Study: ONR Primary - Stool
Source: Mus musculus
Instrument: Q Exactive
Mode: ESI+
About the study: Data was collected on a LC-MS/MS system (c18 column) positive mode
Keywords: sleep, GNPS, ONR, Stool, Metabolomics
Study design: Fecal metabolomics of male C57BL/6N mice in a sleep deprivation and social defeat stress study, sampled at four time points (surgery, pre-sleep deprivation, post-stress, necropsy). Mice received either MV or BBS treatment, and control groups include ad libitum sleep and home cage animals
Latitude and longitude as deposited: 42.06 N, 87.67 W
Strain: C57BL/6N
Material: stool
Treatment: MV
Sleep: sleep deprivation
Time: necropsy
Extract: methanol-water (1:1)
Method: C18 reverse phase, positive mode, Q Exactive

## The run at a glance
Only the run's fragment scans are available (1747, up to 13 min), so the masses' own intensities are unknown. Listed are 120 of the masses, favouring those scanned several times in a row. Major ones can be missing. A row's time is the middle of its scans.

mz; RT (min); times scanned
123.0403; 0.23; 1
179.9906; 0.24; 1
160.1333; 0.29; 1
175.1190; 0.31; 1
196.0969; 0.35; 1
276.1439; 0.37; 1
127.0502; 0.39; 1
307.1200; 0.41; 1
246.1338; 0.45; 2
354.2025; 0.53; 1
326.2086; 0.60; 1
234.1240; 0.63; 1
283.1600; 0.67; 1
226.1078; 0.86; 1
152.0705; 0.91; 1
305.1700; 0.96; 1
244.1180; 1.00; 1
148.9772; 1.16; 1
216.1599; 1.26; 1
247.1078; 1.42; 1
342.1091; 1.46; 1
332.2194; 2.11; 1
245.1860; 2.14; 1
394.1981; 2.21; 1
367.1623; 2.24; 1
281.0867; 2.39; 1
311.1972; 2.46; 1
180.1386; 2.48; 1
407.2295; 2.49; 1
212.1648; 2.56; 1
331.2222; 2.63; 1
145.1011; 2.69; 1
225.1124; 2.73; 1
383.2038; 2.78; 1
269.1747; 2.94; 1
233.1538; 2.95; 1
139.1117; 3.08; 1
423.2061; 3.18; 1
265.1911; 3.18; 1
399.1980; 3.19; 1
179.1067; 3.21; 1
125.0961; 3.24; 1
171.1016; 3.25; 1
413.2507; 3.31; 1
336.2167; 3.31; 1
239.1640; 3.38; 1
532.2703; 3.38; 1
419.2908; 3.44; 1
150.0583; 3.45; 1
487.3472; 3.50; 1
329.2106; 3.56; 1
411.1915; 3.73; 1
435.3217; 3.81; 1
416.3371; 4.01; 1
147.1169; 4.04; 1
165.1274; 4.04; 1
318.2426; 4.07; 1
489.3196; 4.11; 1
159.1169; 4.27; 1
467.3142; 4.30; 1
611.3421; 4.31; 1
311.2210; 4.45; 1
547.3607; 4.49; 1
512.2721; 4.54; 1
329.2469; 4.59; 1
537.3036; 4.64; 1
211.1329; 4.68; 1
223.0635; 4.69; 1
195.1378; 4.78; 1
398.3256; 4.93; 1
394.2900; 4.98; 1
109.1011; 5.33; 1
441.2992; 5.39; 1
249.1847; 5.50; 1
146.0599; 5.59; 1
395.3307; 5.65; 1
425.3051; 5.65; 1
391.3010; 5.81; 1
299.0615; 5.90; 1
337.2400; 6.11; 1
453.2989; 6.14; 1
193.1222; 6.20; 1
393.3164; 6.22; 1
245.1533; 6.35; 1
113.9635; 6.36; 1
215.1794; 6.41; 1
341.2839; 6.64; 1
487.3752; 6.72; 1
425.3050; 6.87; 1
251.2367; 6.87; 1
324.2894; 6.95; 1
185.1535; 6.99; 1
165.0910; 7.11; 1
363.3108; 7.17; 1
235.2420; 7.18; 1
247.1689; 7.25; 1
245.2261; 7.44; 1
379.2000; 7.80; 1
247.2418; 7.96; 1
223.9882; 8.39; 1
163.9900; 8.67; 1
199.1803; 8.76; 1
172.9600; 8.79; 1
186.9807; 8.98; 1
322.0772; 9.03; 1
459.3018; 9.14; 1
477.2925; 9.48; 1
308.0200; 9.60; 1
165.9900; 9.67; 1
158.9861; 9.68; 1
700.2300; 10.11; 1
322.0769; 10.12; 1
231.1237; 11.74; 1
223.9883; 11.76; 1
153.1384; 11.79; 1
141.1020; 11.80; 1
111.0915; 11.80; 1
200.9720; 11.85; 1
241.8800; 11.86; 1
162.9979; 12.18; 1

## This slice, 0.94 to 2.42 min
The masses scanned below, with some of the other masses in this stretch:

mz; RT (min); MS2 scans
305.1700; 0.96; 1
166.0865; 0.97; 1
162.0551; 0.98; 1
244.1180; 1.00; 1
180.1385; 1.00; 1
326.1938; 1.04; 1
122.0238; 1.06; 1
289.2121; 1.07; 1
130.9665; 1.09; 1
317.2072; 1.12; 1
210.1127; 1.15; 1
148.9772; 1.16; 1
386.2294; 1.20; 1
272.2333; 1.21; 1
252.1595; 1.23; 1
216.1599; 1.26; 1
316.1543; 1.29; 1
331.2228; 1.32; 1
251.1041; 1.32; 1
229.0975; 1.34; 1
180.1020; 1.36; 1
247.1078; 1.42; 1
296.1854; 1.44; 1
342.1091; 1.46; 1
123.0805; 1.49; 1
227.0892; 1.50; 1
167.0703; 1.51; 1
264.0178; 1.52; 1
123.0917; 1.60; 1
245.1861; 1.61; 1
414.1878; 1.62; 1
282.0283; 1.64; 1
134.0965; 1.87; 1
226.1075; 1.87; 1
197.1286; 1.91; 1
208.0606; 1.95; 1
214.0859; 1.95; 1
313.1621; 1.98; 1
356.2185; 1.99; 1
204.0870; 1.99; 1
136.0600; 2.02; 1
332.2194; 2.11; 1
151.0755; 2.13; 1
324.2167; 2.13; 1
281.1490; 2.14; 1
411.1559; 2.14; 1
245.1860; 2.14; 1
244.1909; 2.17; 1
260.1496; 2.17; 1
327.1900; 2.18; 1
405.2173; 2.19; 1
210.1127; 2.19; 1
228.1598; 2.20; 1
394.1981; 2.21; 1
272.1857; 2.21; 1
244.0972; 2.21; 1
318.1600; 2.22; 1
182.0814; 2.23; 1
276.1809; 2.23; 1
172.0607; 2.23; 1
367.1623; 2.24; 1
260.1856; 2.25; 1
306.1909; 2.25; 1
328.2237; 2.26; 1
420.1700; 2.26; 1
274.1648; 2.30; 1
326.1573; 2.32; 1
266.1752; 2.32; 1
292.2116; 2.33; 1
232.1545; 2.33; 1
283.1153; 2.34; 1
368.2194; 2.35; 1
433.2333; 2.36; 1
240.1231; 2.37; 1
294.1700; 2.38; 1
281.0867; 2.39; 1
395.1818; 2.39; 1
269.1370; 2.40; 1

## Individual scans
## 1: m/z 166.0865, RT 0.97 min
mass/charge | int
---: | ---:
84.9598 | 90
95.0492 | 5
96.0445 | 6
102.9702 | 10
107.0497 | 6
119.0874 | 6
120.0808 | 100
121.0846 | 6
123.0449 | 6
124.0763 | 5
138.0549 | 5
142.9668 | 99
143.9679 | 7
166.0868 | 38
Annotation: [M+H]+ of C9H11NO2; a weak lead is Phenylalanine, NC(Cc1ccccc1)C(=O)O or something close to it.

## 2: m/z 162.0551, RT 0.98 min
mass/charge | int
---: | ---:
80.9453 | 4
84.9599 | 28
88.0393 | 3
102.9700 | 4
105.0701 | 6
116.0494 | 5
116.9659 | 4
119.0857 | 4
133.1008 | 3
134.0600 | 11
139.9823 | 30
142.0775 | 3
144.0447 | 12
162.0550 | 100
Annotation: The ion is C9H8NO2+. This scan alone may not settle the call.

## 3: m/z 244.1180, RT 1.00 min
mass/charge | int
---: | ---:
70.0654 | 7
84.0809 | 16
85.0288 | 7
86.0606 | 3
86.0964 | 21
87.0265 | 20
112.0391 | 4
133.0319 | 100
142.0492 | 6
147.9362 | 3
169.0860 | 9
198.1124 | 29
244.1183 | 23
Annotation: Tentative composition C11H18NO5+. Much of the strong signal is not assigned to this ion.

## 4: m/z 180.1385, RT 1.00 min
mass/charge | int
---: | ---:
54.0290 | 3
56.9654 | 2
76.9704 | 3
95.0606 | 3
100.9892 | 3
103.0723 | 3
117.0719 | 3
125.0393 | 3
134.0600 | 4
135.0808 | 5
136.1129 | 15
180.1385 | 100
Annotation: Tentative composition C11H18NO+.

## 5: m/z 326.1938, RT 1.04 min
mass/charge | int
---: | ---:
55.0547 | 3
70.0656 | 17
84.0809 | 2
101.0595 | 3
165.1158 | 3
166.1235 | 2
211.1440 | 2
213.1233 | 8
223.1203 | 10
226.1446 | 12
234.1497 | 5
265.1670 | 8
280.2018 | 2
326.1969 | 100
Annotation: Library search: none. Formula: undetermined. By mass alone: 84.0809 C5H10N+, 70.0656 C4H8N+, 55.0547 C4H7+. Often a marker: 70.0656 (proline immonium); isomers are possible.

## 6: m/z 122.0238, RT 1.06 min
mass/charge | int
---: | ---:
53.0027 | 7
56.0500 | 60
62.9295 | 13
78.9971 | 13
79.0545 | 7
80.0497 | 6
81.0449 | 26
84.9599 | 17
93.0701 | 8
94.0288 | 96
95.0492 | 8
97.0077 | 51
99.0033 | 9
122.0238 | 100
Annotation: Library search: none. Formula: undetermined. Neutral losses: CO to 94.0288. By mass alone: 94.0288 C5H4NO+, 56.0500 C3H6N+.

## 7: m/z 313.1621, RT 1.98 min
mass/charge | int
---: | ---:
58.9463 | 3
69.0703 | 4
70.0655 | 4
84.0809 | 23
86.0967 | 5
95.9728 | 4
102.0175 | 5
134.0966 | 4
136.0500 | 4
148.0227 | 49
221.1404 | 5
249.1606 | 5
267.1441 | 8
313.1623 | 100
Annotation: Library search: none. Formula: undetermined. By mass alone: 134.0966 C9H12N+, 86.0967 C5H12N+, 84.0809 C5H10N+, 70.0655 C4H8N+, 69.0703 C5H9+. Often a marker: 84.0809 (lysine or pipecolate immonium); isomers are possible.

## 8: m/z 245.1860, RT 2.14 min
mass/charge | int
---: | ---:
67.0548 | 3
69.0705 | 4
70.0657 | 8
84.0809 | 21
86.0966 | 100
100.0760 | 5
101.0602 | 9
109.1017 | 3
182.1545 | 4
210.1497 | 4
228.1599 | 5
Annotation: [M+H]+ of C12H24N2O3; a weak lead is H-Leu-Ile-OH, CCC(C)C(NC(=O)C(N)CC(C)C)C(=O)O or something close to it.
Peak formulas, by exact mass:
- 228.1599 C12H22NO3+ (NH3 lost)
- 101.0602 C5H9O2+ (C7H16N2O lost)
- 100.0760 C5H10NO+ (C7H15NO2 lost)
- 86.0966 C5H12N+ (C7H13NO3 lost)
- 84.0809 C5H10N+ (C7H15NO3 lost)
- 70.0657 C4H8N+ (C8H17NO3 lost)

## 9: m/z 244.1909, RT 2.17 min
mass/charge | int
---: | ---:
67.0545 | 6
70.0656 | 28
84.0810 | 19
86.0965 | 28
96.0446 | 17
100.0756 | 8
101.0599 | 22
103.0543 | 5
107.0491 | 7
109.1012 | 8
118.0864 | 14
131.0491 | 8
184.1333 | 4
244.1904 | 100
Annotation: C13H26NO3+ fits the precursor's mass; [M+H]+ of C13H25NO3. Structure not assigned.
Peak formulas, by exact mass:
- 244.1904 C13H26NO3+ (precursor)
- 184.1333 C10H18NO2+ (C3H8O lost)
- 118.0864 C5H12NO2+ (C8H14O lost)
- 109.1012 C8H13+ (C5H13NO3 lost)
- 107.0491 C7H7O+
- 103.0543 C8H7+
- 101.0599 C5H9O2+ (C8H17NO lost)
- 100.0756 C5H10NO+ (C8H16O2 lost)
- 96.0446 C5H6NO+
- 86.0965 C5H12N+ (C8H14O3 lost)
- 84.0810 C5H10N+ (C8H16O3 lost)
- 70.0656 C4H8N+ (C9H18O3 lost)
- 67.0545 C5H7+ (C8H19NO3 lost)

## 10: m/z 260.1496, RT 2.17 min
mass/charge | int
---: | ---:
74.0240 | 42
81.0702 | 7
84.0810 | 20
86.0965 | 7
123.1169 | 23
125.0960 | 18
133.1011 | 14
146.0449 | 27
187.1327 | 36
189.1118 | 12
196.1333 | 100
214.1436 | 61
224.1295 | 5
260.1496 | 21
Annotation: C12H22NO5+; most likely C12H21NO5 as [M+H]+. No structure assigned.
Peak formulas, by exact mass:
- 260.1496 C12H22NO5+ (precursor)
- 214.1436 C11H20NO3+ (CH2O2 lost)
- 196.1333 C11H18NO2+ (CH2O2 + H2O lost)
- 189.1118 C9H17O4+ (C3H5NO lost)
- 187.1327 C10H19O3+ (C2H3NO2 lost)
- 146.0449 C5H8NO4+ (C7H14O lost)
- 133.1011 C10H13+
- 125.0960 C8H13O+ (C4H9NO4 lost)
- 123.1169 C9H15+ (C3H7NO5 lost)
- 86.0965 C5H12N+ (C7H10O5 lost)
- 84.0810 C5H10N+ (C7H12O5 lost)
- 81.0702 C6H9+ (C6H13NO5 lost)
- 74.0240 C2H4NO2+ (C10H18O3 lost)

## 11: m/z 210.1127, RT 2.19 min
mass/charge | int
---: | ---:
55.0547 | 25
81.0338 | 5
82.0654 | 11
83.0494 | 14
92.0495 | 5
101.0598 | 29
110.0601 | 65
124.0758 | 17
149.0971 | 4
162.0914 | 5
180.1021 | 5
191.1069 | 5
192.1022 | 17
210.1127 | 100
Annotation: The ion is C11H16NO3+.
Peak formulas, by exact mass:
- 210.1127 C11H16NO3+ (precursor)
- 192.1022 C11H14NO2+ (H2O lost)
- 180.1021 C10H14NO2+ (CH2O lost)
- 162.0914 C10H12NO+ (CH4O2 lost)
- 124.0758 C7H10NO+ (C4H6O2 lost)
- 110.0601 C6H8NO+ (C5H8O2 lost)
- 101.0598 C5H9O2+ (C6H7NO lost)
- 92.0495 C6H6N+ (C5H10O3 lost)
- 83.0494 C5H7O+ (C6H9NO2 lost)
- 82.0654 C5H8N+ (C6H8O3 lost)
- 81.0338 C5H5O+ (C6H11NO2 lost)
- 55.0547 C4H7+ (C7H9NO3 lost)

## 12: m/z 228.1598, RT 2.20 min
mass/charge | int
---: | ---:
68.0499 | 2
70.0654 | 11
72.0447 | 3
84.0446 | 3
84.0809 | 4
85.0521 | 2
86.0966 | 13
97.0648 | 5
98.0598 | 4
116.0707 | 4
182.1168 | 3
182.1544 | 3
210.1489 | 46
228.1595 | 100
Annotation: Appears at about the same time as scan 8, and together they fit one molecule, C12H24N2O3, as [M+H]+ there and [M+H-NH3]+ here. The ion is then C12H22NO3+.
Peak formulas, by exact mass:
- 228.1595 C12H22NO3+ (precursor)
- 210.1489 C12H20NO2+ (H2O lost)
- 182.1544 C11H20NO+ (CH2O2 lost)
- 182.1168 C10H16NO2+ (C2H6O lost)
- 116.0707 C5H10NO2+ (C7H12O lost)
- 98.0598 C5H8NO+ (C7H14O2 lost)
- 97.0648 C6H9O+ (C6H13NO2 lost)
- 86.0966 C5H12N+ (C7H10O3 lost)
- 84.0809 C5H10N+ (C7H12O3 lost)
- 84.0446 C4H6NO+ (C8H16O2 lost)
- 72.0447 C3H6NO+ (C9H16O2 lost)
- 70.0654 C4H8N+ (C8H14O3 lost)
- 68.0499 C4H6N+ (C8H16O3 lost)

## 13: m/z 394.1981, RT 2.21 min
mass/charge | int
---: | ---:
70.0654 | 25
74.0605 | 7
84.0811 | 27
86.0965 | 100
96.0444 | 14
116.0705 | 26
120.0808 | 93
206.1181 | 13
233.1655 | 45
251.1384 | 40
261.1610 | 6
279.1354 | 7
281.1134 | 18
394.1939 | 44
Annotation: C19H28N3O6+; most likely C19H27N3O6 as [M+H]+. No structure assigned. Likely class: Carboxylic acids and derivatives.
Candidates for C19H27N3O6 [M+H]+, with the chance of each:
- Ile-Phe-Asp, CCC(C)C(N)C(=O)NC(Cc1ccccc1)C(=O)NC(CC(=O)O)C(=O)O 51%
- Leu-Phe-Asp, CC(C)CC(N)C(=O)NC(Cc1ccccc1)C(=O)NC(CC(=O)O)C(=O)O 9%
- other 40%
Peak formulas, by exact mass:
- 394.1939 C19H28N3O6+ (precursor)
- 281.1134 C13H17N2O5+ (C6H11NO lost)
- 261.1610 C15H21N2O2+ (C4H7NO4 lost)
- 251.1384 C13H19N2O3+ (C6H9NO3 lost)
- 233.1655 C14H21N2O+ (C5H7NO5 lost)
- 206.1181 C12H16NO2+ (C7H12N2O4 lost)
- 120.0808 C8H10N+
- 116.0705 C5H10NO2+
- 96.0444 C5H6NO+
- 86.0965 C5H12N+
- 84.0811 C5H10N+
- 74.0605 C3H8NO+
- 70.0654 C4H8N+

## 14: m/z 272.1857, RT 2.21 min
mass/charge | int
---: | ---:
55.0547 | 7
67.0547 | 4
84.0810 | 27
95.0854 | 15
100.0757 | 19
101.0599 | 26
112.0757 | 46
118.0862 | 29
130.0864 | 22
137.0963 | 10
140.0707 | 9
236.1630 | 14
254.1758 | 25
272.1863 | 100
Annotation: The ion is C14H26NO4+.
Peak formulas, by exact mass:
- 272.1863 C14H26NO4+ (precursor)
- 254.1758 C14H24NO3+ (H2O lost)
- 140.0707 C7H10NO2+ (C7H16O2 lost)
- 137.0963 C9H13O+ (C5H13NO3 lost)
- 130.0864 C6H12NO2+ (C8H14O2 lost)
- 118.0862 C5H12NO2+ (C9H14O2 lost)
- 112.0757 C6H10NO+ (C8H16O3 lost)
- 101.0599 C5H9O2+ (C9H17NO2 lost)
- 100.0757 C5H10NO+ (C9H16O3 lost)
- 95.0854 C7H11+ (C7H15NO4 lost)
- 84.0810 C5H10N+ (C9H16O4 lost)
- 67.0547 C5H7+
- 55.0547 C4H7+

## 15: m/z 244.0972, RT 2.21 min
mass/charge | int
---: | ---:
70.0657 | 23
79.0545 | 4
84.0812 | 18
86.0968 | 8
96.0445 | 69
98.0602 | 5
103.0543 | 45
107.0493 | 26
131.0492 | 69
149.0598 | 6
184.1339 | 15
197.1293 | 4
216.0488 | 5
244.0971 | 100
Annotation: The ion is C14H14NO3+.
Peak formulas, by exact mass:
- 244.0971 C14H14NO3+ (precursor)
- 149.0598 C9H9O2+ (C5H5NO lost)
- 131.0492 C9H7O+ (C5H7NO2 lost)
- 107.0493 C7H7O+ (C7H7NO2 lost)
- 103.0543 C8H7+ (C6H7NO3 lost)
- 98.0602 C5H8NO+ (C9H6O2 lost)
- 96.0445 C5H6NO+ (C9H8O2 lost)
- 79.0545 C6H7+ (C8H7NO3 lost)
- 70.0657 C4H8N+ (C10H6O3 lost)

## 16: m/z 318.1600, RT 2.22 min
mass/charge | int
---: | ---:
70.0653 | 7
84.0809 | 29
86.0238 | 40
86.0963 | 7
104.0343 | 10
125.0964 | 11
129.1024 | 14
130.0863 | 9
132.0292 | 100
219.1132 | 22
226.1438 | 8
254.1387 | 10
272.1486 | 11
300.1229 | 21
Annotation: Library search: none. Formula: undetermined. By mass alone: 129.1024 C6H13N2O+, 125.0964 C8H13O+, 104.0343 C3H6NO3+, 86.0963 C5H12N+, 86.0238 C3H4NO2+, 84.0809 C5H10N+, 70.0653 C4H8N+. Often a marker: 84.0809 (lysine or pipecolate immonium); isomers are possible.

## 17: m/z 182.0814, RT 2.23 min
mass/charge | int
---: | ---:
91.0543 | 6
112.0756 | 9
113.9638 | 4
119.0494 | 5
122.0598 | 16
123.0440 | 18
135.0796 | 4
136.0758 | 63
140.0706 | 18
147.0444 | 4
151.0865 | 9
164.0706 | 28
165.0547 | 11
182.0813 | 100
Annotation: The ion is C9H12NO3+.
Peak formulas, by exact mass:
- 182.0813 C9H12NO3+ (precursor)
- 165.0547 C9H9O3+ (NH3 lost)
- 164.0706 C9H10NO2+ (H2O lost)
- 147.0444 C9H7O2+ (H2O + NH3 lost)
- 140.0706 C7H10NO2+ (C2H2O lost)
- 136.0758 C8H10NO+ (CH2O2 lost)
- 123.0440 C7H7O2+ (C2H5NO lost)
- 122.0598 C7H8NO+ (C2H4O2 lost)
- 119.0494 C8H7O+ (CH5NO2 lost)
- 112.0756 C6H10NO+ (C3H2O2 lost)
- 91.0543 C7H7+ (C2H5NO3 lost)

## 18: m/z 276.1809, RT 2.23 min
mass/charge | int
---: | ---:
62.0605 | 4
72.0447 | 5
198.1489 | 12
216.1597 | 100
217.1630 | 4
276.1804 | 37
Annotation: C13H26NO5+; most likely C13H25NO5 as [M+H]+. No structure assigned.
Peak formulas, by exact mass:
- 276.1804 C13H26NO5+ (precursor)
- 216.1597 C11H22NO3+ (C2H4O2 lost)
- 198.1489 C11H20NO2+ (C2H6O3 lost)
- 72.0447 C3H6NO+

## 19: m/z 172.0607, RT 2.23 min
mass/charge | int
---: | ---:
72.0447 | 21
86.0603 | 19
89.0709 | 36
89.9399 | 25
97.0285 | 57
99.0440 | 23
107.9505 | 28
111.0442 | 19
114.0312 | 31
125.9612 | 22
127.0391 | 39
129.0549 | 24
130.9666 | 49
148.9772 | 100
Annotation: Tentative composition C7H10NO4+.
Peak formulas, by exact mass:
- 129.0549 C6H9O3+ (HNCO lost)
- 127.0391 C6H7O3+ (CH3NO lost)
- 111.0442 C6H7O2+ (CH3NO2 lost)
- 99.0440 C5H7O2+ (C2H3NO2 lost)
- 97.0285 C5H5O2+ (C2H5NO2 lost)
- 86.0603 C4H8NO+ (C3H2O3 lost)
- 72.0447 C3H6NO+ (C4H4O3 lost)

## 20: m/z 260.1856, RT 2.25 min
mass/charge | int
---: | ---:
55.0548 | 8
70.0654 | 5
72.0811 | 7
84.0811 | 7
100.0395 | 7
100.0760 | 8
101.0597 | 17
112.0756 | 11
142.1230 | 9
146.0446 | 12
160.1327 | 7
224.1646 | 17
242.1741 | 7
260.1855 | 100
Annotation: The ion is C13H26NO4+.
Peak formulas, by exact mass:
- 260.1855 C13H26NO4+ (precursor)
- 242.1741 C13H24NO3+ (H2O lost)
- 224.1646 C13H22NO2+ (2 H2O lost)
- 160.1327 C8H18NO2+ (C5H8O2 lost)
- 146.0446 C5H8NO4+ (C8H18 lost)
- 142.1230 C8H16NO+ (C5H10O3 lost)
- 112.0756 C6H10NO+ (C7H16O3 lost)
- 101.0597 C5H9O2+ (C8H17NO2 lost)
- 100.0760 C5H10NO+ (C8H16O3 lost)
- 100.0395 C4H6NO2+ (C9H20O2 lost)
- 84.0811 C5H10N+ (C8H16O4 lost)
- 72.0811 C4H10N+ (C9H16O4 lost)
- 70.0654 C4H8N+ (C9H18O4 lost)
- 55.0548 C4H7+

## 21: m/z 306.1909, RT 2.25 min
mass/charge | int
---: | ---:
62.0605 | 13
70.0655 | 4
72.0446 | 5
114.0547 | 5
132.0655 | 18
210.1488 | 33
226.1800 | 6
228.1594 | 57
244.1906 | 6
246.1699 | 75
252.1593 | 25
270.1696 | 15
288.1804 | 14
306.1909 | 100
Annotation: C14H28NO6+; most likely C14H27NO6 as [M+H]+. No structure assigned.
Peak formulas, by exact mass:
- 306.1909 C14H28NO6+ (precursor)
- 288.1804 C14H26NO5+ (H2O lost)
- 270.1696 C14H24NO4+ (2 H2O lost)
- 252.1593 C14H22NO3+ (3 H2O lost)
- 246.1699 C12H24NO4+ (C2H4O2 lost)
- 244.1906 C13H26NO3+ (CH2O3 lost)
- 228.1594 C12H22NO3+ (C2H6O3 lost)
- 226.1800 C13H24NO2+ (CH4O4 lost)
- 210.1488 C12H20NO2+
- 132.0655 C5H10NO3+ (C9H18O3 lost)
- 114.0547 C5H8NO2+ (C9H20O4 lost)
- 72.0446 C3H6NO+
- 70.0655 C4H8N+
- 62.0605 C2H8NO+

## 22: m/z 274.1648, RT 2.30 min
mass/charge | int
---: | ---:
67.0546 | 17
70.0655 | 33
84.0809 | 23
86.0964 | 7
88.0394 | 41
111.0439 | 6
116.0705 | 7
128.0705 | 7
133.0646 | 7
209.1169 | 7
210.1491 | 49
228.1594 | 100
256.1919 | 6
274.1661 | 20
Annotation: C13H24NO5+; most likely C13H23NO5 as [M+H]+. No structure assigned.
Candidates for C13H23NO5 [M+H]+, with the chance of each:
- Glu-C8:0, CCCCCCCC(=O)NC(CCC(=O)O)C(=O)O 7%
- CCCCCC(O)C=CCNC(CC(=O)O)C(=O)O (in silico) 5%
- other 88%
Peak formulas, by exact mass:
- 274.1661 C13H24NO5+ (precursor)
- 228.1594 C12H22NO3+ (CH2O2 lost)
- 210.1491 C12H20NO2+ (CH2O2 + H2O lost)
- 209.1169 C12H17O3+
- 133.0646 C9H9O+
- 128.0705 C6H10NO2+ (C7H14O3 lost)
- 116.0705 C5H10NO2+ (C8H14O3 lost)
- 111.0439 C6H7O2+ (C7H17NO3 lost)
- 88.0394 C3H6NO2+ (C10H18O3 lost)
- 86.0964 C5H12N+ (C8H12O5 lost)
- 84.0809 C5H10N+ (C8H14O5 lost)
- 70.0655 C4H8N+
- 67.0546 C5H7+

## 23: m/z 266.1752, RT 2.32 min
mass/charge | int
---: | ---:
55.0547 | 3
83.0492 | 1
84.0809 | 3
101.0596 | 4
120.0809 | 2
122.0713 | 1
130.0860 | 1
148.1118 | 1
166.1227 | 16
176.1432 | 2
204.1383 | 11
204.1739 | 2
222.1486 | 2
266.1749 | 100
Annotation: The ion is C15H24NO3+.
Peak formulas, by exact mass:
- 266.1749 C15H24NO3+ (precursor)
- 222.1486 C13H20NO2+ (C2H4O lost)
- 204.1739 C14H22N+ (CH2O3 lost)
- 204.1383 C13H18NO+ (C2H6O2 lost)
- 176.1432 C12H18N+ (C3H6O3 lost)
- 166.1227 C10H16NO+ (C5H8O2 lost)
- 148.1118 C10H14N+ (C5H10O3 lost)
- 130.0860 C6H12NO2+ (C9H12O lost)
- 120.0809 C8H10N+ (C7H14O3 lost)
- 101.0596 C5H9O2+ (C10H15NO lost)
- 84.0809 C5H10N+ (C10H14O3 lost)
- 83.0492 C5H7O+ (C10H17NO2 lost)
- 55.0547 C4H7+

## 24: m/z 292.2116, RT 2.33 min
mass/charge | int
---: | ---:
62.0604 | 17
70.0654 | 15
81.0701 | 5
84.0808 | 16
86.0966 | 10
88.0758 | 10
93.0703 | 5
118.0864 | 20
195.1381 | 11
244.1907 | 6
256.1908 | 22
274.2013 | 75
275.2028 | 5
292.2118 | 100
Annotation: C14H30NO5+; most likely C14H29NO5 as [M+H]+. No structure assigned.
Peak formulas, by exact mass:
- 292.2118 C14H30NO5+ (precursor)
- 274.2013 C14H28NO4+ (H2O lost)
- 256.1908 C14H26NO3+ (2 H2O lost)
- 244.1907 C13H26NO3+ (CH4O2 lost)
- 195.1381 C12H19O2+
- 118.0864 C5H12NO2+ (C9H18O3 lost)
- 93.0703 C7H9+
- 88.0758 C4H10NO+
- 86.0966 C5H12N+
- 84.0808 C5H10N+
- 81.0701 C6H9+
- 70.0654 C4H8N+
- 62.0604 C2H8NO+

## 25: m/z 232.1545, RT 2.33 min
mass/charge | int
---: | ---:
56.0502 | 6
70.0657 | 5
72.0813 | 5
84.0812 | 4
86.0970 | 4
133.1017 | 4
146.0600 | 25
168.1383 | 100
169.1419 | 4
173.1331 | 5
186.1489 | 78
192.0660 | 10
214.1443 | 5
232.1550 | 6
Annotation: The ion is C11H22NO4+.
Peak formulas, by exact mass:
- 232.1550 C11H22NO4+ (precursor)
- 214.1443 C11H20NO3+ (H2O lost)
- 186.1489 C10H20NO2+ (CH2O2 lost)
- 168.1383 C10H18NO+ (CH2O2 + H2O lost)
- 72.0813 C4H10N+ (C7H12O4 lost)
- 70.0657 C4H8N+ (C7H14O4 lost)
- 56.0502 C3H6N+ (C8H16O4 lost)

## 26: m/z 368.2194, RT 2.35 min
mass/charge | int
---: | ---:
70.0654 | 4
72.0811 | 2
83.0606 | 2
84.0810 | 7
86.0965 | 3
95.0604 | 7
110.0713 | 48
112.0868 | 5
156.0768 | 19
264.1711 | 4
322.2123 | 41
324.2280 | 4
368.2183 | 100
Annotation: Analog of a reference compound (CCCCCCCC(C)NC(Cc1cnc[nH]1)C(=O)O); mass difference +86.0004, +C3H2O3. Likely C18H29N3O5, observed as [M+H]+. The formula is firmer than the structure.
Peak formulas, by exact mass:
- 368.2183 C18H30N3O5+ (precursor)
- 324.2280 C17H30N3O3+ (CO2 lost)
- 322.2123 C17H28N3O3+ (CH2O2 lost)
- 156.0768 C6H10N3O2+
- 112.0868 C5H10N3+
- 110.0713 C5H8N3+
- 95.0604 C5H7N2+
- 83.0606 C4H7N2+

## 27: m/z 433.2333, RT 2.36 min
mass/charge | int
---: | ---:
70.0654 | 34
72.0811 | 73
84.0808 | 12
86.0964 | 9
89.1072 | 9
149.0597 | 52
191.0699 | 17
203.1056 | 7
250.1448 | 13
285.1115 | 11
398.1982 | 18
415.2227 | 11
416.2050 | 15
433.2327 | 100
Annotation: The ion is C23H33N2O6+.
Peak formulas, by exact mass:
- 433.2327 C23H33N2O6+ (precursor)
- 416.2050 C23H30NO6+ (NH3 lost)
- 415.2227 C23H31N2O5+ (H2O lost)
- 398.1982 C23H28NO5+ (H2O + NH3 lost)
- 285.1115 C17H17O4+ (C6H16N2O2 lost)
- 250.1448 C14H20NO3+ (C9H13NO3 lost)
- 191.0699 C11H11O3+
- 149.0597 C9H9O2+
- 89.1072 C4H13N2+
- 86.0964 C5H12N+
- 84.0808 C5H10N+
- 72.0811 C4H10N+
- 70.0654 C4H8N+

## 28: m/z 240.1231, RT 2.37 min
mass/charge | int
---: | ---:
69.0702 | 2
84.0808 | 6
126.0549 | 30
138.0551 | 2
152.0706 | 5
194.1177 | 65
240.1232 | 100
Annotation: C12H18NO4+; most likely C12H17NO4 as [M+H]+. No structure assigned.
Peak formulas, by exact mass:
- 240.1232 C12H18NO4+ (precursor)
- 194.1177 C11H16NO2+ (CH2O2 lost)
- 152.0706 C8H10NO2+ (C4H8O2 lost)
- 126.0549 C6H8NO2+ (C6H10O2 lost)
- 84.0808 C5H10N+ (C7H8O4 lost)

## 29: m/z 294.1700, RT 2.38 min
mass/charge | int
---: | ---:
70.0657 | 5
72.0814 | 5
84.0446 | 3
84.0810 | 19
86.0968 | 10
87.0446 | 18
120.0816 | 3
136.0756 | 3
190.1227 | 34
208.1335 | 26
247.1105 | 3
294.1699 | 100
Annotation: The ion is C16H24NO4+.
Peak formulas, by exact mass:
- 294.1699 C16H24NO4+ (precursor)
- 208.1335 C12H18NO2+ (C4H6O2 lost)
- 190.1227 C12H16NO+ (C4H8O3 lost)
- 136.0756 C8H10NO+ (C8H14O3 lost)
- 120.0816 C8H10N+ (C8H14O4 lost)
- 87.0446 C4H7O2+
- 86.0968 C5H12N+
- 84.0810 C5H10N+
- 84.0446 C4H6NO+
- 72.0814 C4H10N+
- 70.0657 C4H8N+

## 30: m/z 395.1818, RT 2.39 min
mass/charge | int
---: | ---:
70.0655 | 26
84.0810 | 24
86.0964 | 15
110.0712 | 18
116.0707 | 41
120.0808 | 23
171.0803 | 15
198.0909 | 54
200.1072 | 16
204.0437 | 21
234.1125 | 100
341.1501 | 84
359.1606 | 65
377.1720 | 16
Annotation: The ion is C19H27N2O7+.
Peak formulas, by exact mass:
- 377.1720 C19H25N2O6+ (H2O lost)
- 359.1606 C19H23N2O5+ (2 H2O lost)
- 341.1501 C19H21N2O4+ (3 H2O lost)
- 234.1125 C13H16NO3+ (C6H11NO4 lost)
- 200.1072 C13H14NO+ (C6H13NO6 lost)
- 198.0909 C13H12NO+ (C6H15NO6 lost)
- 171.0803 C12H11O+
- 120.0808 C8H10N+
- 116.0707 C5H10NO2+
- 86.0964 C5H12N+
- 84.0810 C5H10N+
- 70.0655 C4H8N+

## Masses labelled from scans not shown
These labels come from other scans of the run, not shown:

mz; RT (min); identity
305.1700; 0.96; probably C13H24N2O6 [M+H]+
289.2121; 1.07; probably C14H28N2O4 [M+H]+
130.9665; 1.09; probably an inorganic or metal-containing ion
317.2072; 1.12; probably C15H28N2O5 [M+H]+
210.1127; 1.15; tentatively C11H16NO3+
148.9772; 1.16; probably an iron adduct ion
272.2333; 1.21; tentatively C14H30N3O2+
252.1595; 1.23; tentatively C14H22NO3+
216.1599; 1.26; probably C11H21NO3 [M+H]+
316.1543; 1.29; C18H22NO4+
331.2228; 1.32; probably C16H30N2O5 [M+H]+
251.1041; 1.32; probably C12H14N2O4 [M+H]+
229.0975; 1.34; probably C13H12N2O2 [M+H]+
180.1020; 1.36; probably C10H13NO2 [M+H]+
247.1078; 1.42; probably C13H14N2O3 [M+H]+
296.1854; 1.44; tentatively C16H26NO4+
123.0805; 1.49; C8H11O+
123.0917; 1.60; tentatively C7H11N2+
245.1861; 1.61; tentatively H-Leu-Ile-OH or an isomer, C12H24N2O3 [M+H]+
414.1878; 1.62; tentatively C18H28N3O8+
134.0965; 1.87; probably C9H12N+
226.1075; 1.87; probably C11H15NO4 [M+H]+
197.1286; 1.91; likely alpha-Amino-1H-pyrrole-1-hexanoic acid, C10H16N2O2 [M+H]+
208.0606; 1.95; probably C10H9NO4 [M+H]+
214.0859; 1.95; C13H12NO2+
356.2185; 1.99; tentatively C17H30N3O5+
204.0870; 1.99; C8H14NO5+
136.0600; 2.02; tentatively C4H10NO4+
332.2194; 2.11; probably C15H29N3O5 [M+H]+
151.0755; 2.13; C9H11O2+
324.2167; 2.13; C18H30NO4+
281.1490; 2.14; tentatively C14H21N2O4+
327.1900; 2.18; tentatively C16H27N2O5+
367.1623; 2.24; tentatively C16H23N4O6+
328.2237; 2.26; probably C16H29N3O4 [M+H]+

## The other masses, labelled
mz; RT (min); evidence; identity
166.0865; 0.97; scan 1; tentatively Phenylalanine or an isomer, C9H11NO2 [M+H]+
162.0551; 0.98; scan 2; probably C9H8NO2+
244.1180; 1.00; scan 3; tentatively C11H18NO5+ (the spectrum may be mixed)
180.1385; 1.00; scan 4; tentatively C11H18NO+
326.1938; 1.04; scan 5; unassigned
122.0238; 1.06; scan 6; unassigned
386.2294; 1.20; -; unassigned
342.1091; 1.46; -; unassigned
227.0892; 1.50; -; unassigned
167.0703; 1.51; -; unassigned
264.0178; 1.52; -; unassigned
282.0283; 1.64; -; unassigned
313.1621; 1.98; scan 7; unassigned
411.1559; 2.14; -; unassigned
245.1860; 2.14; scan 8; tentatively H-Leu-Ile-OH or an isomer, C12H24N2O3 [M+H]+
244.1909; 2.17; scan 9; probably C13H25NO3 [M+H]+
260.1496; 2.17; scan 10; probably C12H21NO5 [M+H]+
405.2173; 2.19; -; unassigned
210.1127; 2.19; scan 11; C11H16NO3+
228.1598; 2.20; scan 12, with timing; probably [M+H-NH3]+ of the molecule that gives 245.1860 (tentatively H-Leu-Ile-OH or an isomer)
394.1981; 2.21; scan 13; probably C19H27N3O6 [M+H]+
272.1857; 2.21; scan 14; C14H26NO4+
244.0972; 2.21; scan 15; C14H14NO3+
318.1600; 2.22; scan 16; unassigned
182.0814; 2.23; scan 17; C9H12NO3+
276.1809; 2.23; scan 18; probably C13H25NO5 [M+H]+
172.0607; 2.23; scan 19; tentatively C7H10NO4+
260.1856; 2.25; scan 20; C13H26NO4+
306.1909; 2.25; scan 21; probably C14H27NO6 [M+H]+
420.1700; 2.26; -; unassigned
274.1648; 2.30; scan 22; probably C13H23NO5 [M+H]+
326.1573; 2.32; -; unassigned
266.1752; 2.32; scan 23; C15H24NO3+
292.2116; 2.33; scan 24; probably C14H29NO5 [M+H]+
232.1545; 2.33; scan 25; C11H22NO4+
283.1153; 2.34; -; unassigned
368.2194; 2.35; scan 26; probably C18H29N3O5 [M+H]+
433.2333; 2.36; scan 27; C23H33N2O6+
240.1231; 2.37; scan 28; probably C12H17NO4 [M+H]+
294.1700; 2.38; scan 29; C16H24NO4+
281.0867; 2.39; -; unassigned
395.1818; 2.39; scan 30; C19H27N2O7+
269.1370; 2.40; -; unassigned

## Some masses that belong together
- At 2.14 min, 2 masses probably come from one molecule, tentatively H-Leu-Ile-OH or an isomer (C12H24N2O3): 245.1860 [M+H]+ and 228.1598 [M+H-NH3]+.